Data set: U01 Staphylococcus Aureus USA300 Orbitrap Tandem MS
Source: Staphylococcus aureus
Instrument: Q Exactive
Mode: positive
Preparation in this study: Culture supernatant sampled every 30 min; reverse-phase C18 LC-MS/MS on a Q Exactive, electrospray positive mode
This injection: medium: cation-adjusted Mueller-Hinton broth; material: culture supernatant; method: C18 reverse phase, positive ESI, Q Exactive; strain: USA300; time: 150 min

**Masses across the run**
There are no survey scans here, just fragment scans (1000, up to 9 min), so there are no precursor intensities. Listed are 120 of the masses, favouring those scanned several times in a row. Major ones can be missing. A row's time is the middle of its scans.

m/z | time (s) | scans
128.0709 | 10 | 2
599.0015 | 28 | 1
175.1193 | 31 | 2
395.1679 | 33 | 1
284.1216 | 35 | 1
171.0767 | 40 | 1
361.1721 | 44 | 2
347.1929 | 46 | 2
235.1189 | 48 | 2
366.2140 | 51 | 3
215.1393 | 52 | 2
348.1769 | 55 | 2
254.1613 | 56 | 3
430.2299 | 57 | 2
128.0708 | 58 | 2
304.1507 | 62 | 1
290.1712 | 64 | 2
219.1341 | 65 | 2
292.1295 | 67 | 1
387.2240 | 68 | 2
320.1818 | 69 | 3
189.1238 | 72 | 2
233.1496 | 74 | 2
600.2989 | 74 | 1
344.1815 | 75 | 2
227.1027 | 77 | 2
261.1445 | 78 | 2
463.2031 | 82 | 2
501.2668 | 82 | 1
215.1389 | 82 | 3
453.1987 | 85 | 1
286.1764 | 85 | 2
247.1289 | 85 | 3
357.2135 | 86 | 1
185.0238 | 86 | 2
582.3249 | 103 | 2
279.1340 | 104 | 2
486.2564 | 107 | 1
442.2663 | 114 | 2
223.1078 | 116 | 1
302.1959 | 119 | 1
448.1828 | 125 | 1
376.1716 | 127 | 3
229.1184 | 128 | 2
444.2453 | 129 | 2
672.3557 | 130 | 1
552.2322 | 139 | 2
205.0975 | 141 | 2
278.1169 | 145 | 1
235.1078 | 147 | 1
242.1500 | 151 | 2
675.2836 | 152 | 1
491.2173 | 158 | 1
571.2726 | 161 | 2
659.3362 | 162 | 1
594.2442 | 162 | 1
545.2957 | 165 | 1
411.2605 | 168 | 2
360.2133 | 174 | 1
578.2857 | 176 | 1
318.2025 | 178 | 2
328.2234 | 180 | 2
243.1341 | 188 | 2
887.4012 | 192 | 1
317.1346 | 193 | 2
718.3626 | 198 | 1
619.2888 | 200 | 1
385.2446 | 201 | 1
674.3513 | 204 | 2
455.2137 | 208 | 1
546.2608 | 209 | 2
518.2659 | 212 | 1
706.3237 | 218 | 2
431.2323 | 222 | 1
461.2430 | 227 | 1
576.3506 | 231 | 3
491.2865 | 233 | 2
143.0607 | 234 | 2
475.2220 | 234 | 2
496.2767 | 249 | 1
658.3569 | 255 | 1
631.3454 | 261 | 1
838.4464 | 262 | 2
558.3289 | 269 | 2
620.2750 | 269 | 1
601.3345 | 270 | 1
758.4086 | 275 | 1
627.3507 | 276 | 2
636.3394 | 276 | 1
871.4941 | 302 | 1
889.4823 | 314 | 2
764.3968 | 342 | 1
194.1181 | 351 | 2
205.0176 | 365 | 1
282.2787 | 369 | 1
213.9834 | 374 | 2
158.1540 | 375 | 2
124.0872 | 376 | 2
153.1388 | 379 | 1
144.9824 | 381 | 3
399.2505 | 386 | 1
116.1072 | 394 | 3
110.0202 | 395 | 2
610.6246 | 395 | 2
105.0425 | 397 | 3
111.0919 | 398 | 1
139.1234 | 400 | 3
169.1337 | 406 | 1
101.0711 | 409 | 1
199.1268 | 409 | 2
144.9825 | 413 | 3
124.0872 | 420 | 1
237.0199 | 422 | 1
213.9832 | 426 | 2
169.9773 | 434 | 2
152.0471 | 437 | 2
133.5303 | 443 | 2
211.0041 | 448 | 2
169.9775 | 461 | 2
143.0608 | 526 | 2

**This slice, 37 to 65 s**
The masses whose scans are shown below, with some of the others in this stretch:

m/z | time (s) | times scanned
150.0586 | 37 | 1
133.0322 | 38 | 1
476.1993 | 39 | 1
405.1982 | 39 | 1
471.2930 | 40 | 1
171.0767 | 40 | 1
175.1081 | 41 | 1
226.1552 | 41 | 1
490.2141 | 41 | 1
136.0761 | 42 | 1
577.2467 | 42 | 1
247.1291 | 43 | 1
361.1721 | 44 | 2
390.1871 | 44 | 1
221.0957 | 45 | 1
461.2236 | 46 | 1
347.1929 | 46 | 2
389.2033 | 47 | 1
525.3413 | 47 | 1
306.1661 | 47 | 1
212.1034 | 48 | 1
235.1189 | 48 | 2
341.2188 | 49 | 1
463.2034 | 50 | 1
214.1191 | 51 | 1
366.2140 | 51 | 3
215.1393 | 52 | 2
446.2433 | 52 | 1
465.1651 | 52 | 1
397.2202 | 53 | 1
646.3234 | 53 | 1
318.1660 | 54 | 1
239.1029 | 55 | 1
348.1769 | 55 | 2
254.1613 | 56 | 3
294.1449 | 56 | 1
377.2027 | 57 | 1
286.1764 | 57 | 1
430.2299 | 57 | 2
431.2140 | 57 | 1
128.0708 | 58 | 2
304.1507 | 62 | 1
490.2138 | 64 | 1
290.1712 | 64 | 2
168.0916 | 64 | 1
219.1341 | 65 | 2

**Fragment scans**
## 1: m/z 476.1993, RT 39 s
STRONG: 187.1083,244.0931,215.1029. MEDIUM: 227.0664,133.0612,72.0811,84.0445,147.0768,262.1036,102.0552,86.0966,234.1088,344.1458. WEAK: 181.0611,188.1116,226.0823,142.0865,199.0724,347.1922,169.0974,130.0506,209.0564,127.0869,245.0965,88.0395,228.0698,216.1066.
Likely formula C18H29N5O10 ([M+H]+, ion C18H30N5O10+). Estimated probability 0.97. Likely class: Polypeptides.
Chance of each structure for C18H29N5O10 [M+H]+: CC(C)C(NC(=O)C(N)CC(=O)O)C(=O)NC(CCC(=O)O)C(=O)NC(CC(N)=O)C(=O)O (in silico) (0.20); none of these (0.80)

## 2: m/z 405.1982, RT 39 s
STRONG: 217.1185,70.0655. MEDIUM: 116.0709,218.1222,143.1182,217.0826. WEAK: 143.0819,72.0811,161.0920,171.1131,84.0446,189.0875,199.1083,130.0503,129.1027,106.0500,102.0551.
Likely formula C16H28N4O8 ([M+H]+, ion C16H29N4O8+). Estimated probability 0.99. Likely class: Polypeptides.
Chance of each structure for C16H28N4O8 [M+H]+: CC(O)C(NC(=O)C1CCCN1C(=O)C(NC(=O)C(N)CO)C(C)O)C(=O)O (in silico) (0.18); none of these (0.82)

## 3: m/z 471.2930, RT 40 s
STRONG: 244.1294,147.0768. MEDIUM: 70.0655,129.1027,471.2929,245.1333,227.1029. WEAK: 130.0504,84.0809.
The ion is C21H39N6O6+. Estimated probability 1.00. Likely class: Carboxylic acids and derivatives.

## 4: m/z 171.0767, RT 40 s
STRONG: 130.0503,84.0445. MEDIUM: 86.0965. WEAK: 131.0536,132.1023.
Assigned product ions: 130.0503 C5H8NO3+, 84.0445 C4H6NO+. The ion is C7H11N2O3+. Estimated probability 1.00. Likely class: Carboxylic acids and derivatives. May be an in-source fragment.

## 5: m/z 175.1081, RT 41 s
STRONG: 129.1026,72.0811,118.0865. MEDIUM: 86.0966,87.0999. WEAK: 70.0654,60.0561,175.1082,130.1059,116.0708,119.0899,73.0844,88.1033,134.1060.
Putatively Gly-Val (C7H14N2O3, [M+H]+): C(C)(C)C(NC(=O)CN)C(=O)O

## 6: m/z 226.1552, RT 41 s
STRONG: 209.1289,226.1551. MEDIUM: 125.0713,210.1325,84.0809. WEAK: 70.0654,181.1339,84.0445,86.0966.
Assigned product ions: 209.1289 C11H17N2O2+, 125.0713 C6H9N2O+. Likely formula C11H19N3O2 ([M+H]+, ion C11H20N3O2+). Estimated probability 0.97. Likely class: Carboxylic acids and derivatives.
Chance of each structure for C11H19N3O2 [M+H]+: NCCCCC1NC(=O)C2CCCN2C1=O (0.40); none of these (0.60)

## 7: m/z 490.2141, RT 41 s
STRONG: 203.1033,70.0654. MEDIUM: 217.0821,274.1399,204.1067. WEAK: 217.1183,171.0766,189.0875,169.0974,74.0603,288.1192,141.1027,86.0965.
Fragment formulas: 274.1399 C11H20N3O5+, 217.0821 C8H13N2O5+, 203.1033 C8H15N2O4+, 70.0654 C4H8N+. Likely formula C19H31N5O10 ([M+H]+, ion C19H32N5O10+). Estimated probability 0.99. Likely class: Polypeptides.

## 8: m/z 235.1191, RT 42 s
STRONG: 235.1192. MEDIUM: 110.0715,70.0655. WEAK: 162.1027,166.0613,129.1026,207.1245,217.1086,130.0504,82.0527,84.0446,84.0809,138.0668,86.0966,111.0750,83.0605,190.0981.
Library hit: Cyclo(his-pro); C11H14N4O2; [M+H]+; O=C1NC(Cc2cnc[nH]2)C(=O)N2CCCC12.

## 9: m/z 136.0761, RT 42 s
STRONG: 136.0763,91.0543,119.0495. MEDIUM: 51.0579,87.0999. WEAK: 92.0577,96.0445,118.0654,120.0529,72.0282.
The ion is C8H10NO+. May be an in-source fragment. Estimated probability 1.00.

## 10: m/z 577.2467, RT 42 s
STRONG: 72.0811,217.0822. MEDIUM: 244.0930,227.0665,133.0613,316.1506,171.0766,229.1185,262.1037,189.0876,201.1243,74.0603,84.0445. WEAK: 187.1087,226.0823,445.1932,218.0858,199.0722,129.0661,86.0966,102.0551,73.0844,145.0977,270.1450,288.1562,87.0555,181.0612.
Likely formula C22H36N6O12 ([M+H]+, ion C22H37N6O12+). Estimated probability 0.91. Likely class: Carboxylic acids and derivatives.
Chance of each structure for C22H36N6O12 [M+H]+: CC(C)C(NC(=O)C(CC(=O)O)NC(=O)C(N)C(C)O)C(=O)NC(CCC(=O)O)C(=O)NC(CC(N)=O)C(=O)O (in silico) (0.10); none of these (0.90)

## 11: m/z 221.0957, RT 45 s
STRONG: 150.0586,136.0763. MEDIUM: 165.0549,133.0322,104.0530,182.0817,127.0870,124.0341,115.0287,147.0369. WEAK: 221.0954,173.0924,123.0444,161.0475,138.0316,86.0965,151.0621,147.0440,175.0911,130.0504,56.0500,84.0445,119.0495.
Peaks explained: 150.0586 C5H12NO2S+, 136.0763 C8H10NO+. Likely formula C8H16N2O3S ([M+H]+, ion C8H17N2O3S+). Estimated probability 1.00. Likely class: Carboxylic acids and derivatives.
Chance of each structure for C8H16N2O3S [M+H]+: Alanyl-methionine, CSCCC(NC(=O)C(C)N)C(=O)O (0.44); none of these (0.56)

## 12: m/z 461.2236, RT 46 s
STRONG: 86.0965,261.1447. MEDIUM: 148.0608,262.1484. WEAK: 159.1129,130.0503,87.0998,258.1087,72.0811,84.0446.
Peaks explained: 261.1447 C11H21N2O5+, 159.1129 C7H15N2O2+, 148.0608 C5H10NO4+, 86.0965 C5H12N+. Likely formula C19H32N4O9 ([M+H]+, ion C19H33N4O9+). Estimated probability 0.99.

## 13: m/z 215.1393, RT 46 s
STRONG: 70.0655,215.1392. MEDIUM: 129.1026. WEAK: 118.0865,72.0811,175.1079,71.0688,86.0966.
Peaks explained: 175.1079 C7H15N2O3+, 129.1026 C6H13N2O+, 118.0865 C5H12NO2+, 72.0811 C4H10N+, 70.0655 C4H8N+. The ion is C10H19N2O3+. Estimated probability 1.00.

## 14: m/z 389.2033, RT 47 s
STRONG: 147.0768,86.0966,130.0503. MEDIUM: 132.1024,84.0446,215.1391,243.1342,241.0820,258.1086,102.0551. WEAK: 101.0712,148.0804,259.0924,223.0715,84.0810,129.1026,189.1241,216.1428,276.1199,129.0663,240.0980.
Fragments: 147.0768 C5H11N2O3+, 132.1024 C6H14NO2+, 130.0503 C5H8NO3+, 86.0966 C5H12N+. Likely formula C16H28N4O7 ([M+H]+, ion C16H29N4O7+). Estimated probability 0.99.
Chance of each structure for C16H28N4O7 [M+H]+: Leu-Glu-Gln, CC(C)CC(N)C(=O)NC(CCC(=O)O)C(=O)NC(CCC(N)=O)C(=O)O (0.09); Ile-Glu-Gln, CCC(C)C(N)C(=O)NC(CCC(=O)O)C(=O)NC(CCC(N)=O)C(=O)O (0.06); none of these (0.85)

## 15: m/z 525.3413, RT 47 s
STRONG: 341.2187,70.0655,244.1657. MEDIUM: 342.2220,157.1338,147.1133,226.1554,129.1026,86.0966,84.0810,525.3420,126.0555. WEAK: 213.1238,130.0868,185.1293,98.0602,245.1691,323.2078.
Assigned ions: 341.2187 C16H29N4O4+, 70.0655 C4H8N+. Likely formula C25H44N6O6 ([M+H]+, ion C25H45N6O6+). Estimated probability 0.97.
Chance of each structure for C25H44N6O6 [M+H]+: CCC(C)C(NC(=O)C(C)N)C(=O)N1CCCC1C(=O)N1CCCC1C(=O)NC(CCCCN)C(=O)O (in silico) (0.15); CC(C)CC(NC(=O)C(C)N)C(=O)N1CCCC1C(=O)N1CCCC1C(=O)NC(CCCCN)C(=O)O (in silico) (0.09); none of these (0.76)

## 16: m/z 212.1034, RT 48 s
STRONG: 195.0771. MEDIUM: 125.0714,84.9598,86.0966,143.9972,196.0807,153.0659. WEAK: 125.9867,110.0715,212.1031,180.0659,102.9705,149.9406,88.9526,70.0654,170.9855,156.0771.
Likely formula C9H13N3O3 ([M+H]+, ion C9H14N3O3+). Estimated probability 0.88. Likely class: Carboxylic acids and derivatives.
Chance of each structure for C9H13N3O3 [M+H]+: NC(=O)CC1NC(=O)C2CCCN2C1=O (in silico) (0.21); none of these (0.79)

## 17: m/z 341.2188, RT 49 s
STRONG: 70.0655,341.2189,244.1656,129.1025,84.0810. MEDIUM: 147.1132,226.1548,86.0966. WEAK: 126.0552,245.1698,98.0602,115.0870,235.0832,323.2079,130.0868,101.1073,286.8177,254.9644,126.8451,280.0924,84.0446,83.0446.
Marker ions: 70.0655 pyrrolinium (proline/pyrrolidine immonium). C16H28N4O4, seen as [M+H]+. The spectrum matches prolylprolyllysine, NCCCCC(NC(=O)C1CCCN1C(=O)C1CCCN1)C(=O)O (MSI level 2).

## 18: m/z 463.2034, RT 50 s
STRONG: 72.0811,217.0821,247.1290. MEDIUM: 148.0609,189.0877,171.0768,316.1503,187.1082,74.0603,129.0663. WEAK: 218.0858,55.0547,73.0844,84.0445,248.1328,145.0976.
Likely formula C18H30N4O10 ([M+H]+, ion C18H31N4O10+). Estimated probability 1.00. Likely class: Polypeptides.
Chance of each structure for C18H30N4O10 [M+H]+: CC(C)C(NC(=O)C(CC(=O)O)NC(=O)C(N)C(C)O)C(=O)NC(CCC(=O)O)C(=O)O (in silico) (0.21); none of these (0.79)

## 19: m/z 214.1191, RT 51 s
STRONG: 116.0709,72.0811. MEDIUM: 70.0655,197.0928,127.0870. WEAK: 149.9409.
Likely formula C9H15N3O3 ([M+H]+, ion C9H16N3O3+). Estimated probability 0.85. Likely class: Carboxylic acids and derivatives.
Chance of each structure for C9H15N3O3 [M+H]+: 2-[(2S,5S)-3,6-dioxo-5-propan-2-ylpiperazin-2-yl]acetamide, CC(C)C1NC(=O)C(CC(N)=O)NC1=O (in silico) (0.12); none of these (0.88)

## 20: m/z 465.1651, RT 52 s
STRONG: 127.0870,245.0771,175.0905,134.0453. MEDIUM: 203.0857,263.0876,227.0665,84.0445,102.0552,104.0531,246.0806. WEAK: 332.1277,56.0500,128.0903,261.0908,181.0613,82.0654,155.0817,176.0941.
Likely formula C17H28N4O9S ([M+H]+, ion C17H29N4O9S+). Estimated probability 0.97.
Chance of each structure for C17H28N4O9S [M+H]+: CSCCC(NC(=O)C(C)N)C(=O)NC(CCC(=O)O)C(=O)NC(CC(=O)O)C(=O)O (in silico) (0.18); none of these (0.82)

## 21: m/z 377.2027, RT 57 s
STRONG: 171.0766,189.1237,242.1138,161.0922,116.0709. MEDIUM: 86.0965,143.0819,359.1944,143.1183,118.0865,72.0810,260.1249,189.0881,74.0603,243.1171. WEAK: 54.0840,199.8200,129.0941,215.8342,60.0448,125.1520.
Fragment formulas: 242.1138 C10H16N3O4+, 189.1237 C8H17N2O3+, 171.0766 C7H11N2O3+, 161.0922 C6H13N2O3+. Likely formula C15H28N4O7 ([M+H]+, ion C15H29N4O7+). Estimated probability 0.95.
Chance of each structure for C15H28N4O7 [M+H]+: CC(NC(=O)C(NC(=O)C(N)CO)C(C)O)C(=O)NC(C(=O)O)C(C)C (in silico) (0.17); none of these (0.83)

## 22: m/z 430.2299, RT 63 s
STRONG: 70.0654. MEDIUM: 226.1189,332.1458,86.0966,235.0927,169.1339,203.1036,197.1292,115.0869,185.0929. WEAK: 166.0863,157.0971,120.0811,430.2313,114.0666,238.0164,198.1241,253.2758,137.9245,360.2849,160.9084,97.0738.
Likely formula C18H31N5O7 ([M+H]+, ion C18H32N5O7+). Estimated probability 0.89.

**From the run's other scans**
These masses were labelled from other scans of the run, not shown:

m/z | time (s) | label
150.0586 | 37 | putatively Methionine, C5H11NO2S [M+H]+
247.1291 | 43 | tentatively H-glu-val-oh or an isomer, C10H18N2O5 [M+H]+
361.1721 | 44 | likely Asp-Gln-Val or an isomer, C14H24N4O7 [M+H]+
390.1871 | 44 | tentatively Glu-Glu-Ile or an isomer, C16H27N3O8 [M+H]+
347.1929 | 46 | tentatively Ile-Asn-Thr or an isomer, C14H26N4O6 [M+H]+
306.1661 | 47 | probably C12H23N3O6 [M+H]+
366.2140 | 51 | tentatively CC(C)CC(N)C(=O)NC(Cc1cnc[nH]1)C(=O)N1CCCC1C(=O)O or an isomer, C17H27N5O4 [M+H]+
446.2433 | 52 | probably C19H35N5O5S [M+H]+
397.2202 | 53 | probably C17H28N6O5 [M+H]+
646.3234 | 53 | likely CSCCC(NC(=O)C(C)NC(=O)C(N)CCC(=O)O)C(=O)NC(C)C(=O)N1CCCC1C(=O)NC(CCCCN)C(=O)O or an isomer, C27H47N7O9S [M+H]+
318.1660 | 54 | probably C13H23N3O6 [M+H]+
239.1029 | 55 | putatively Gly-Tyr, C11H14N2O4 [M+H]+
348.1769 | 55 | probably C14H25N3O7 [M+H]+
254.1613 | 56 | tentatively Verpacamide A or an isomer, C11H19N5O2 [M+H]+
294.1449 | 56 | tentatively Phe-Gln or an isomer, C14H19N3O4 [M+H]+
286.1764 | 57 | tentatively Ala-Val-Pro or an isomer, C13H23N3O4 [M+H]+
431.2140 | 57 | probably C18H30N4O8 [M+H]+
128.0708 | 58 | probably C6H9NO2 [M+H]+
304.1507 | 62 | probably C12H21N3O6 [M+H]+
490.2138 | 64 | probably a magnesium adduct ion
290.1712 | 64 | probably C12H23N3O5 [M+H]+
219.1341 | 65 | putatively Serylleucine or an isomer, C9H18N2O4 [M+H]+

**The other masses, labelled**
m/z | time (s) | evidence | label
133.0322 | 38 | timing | probably [M+H-NH3]+ of the molecule that gives 150.0586 (putatively Methionine)
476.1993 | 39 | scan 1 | probably C18H29N5O10 [M+H]+
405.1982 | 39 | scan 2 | probably C16H28N4O8 [M+H]+
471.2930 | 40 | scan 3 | C21H39N6O6+
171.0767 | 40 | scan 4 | C7H11N2O3+
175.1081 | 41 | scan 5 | putatively Gly-Val, C7H14N2O3 [M+H]+
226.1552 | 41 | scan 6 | probably C11H19N3O2 [M+H]+
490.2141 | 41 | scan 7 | probably C19H31N5O10 [M+H]+
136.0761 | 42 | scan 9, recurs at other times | C8H10NO+ (perhaps background, or a peak's tail)
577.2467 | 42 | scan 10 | probably C22H36N6O12 [M+H]+
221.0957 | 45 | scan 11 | probably C8H16N2O3S [M+H]+
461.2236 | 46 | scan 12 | probably C19H32N4O9 [M+H]+
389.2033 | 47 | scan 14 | probably C16H28N4O7 [M+H]+
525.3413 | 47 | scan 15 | probably C25H44N6O6 [M+H]+
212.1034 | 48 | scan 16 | probably C9H13N3O3 [M+H]+
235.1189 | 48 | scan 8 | putatively Cyclo(his-pro), C11H14N4O2 [M+H]+
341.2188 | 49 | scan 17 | putatively prolylprolyllysine, C16H28N4O4 [M+H]+
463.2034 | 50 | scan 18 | probably C18H30N4O10 [M+H]+
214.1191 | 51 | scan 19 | probably C9H15N3O3 [M+H]+
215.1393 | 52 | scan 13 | C10H19N2O3+
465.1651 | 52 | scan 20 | probably C17H28N4O9S [M+H]+
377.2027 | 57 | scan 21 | probably C15H28N4O7 [M+H]+
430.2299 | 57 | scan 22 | probably C18H31N5O7 [M+H]+
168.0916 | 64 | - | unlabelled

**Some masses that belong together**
- At 37 s, 2 masses probably come from one molecule, putatively Methionine (C5H11NO2S): 150.0586 [M+H]+ and 133.0322 [M+H-NH3]+.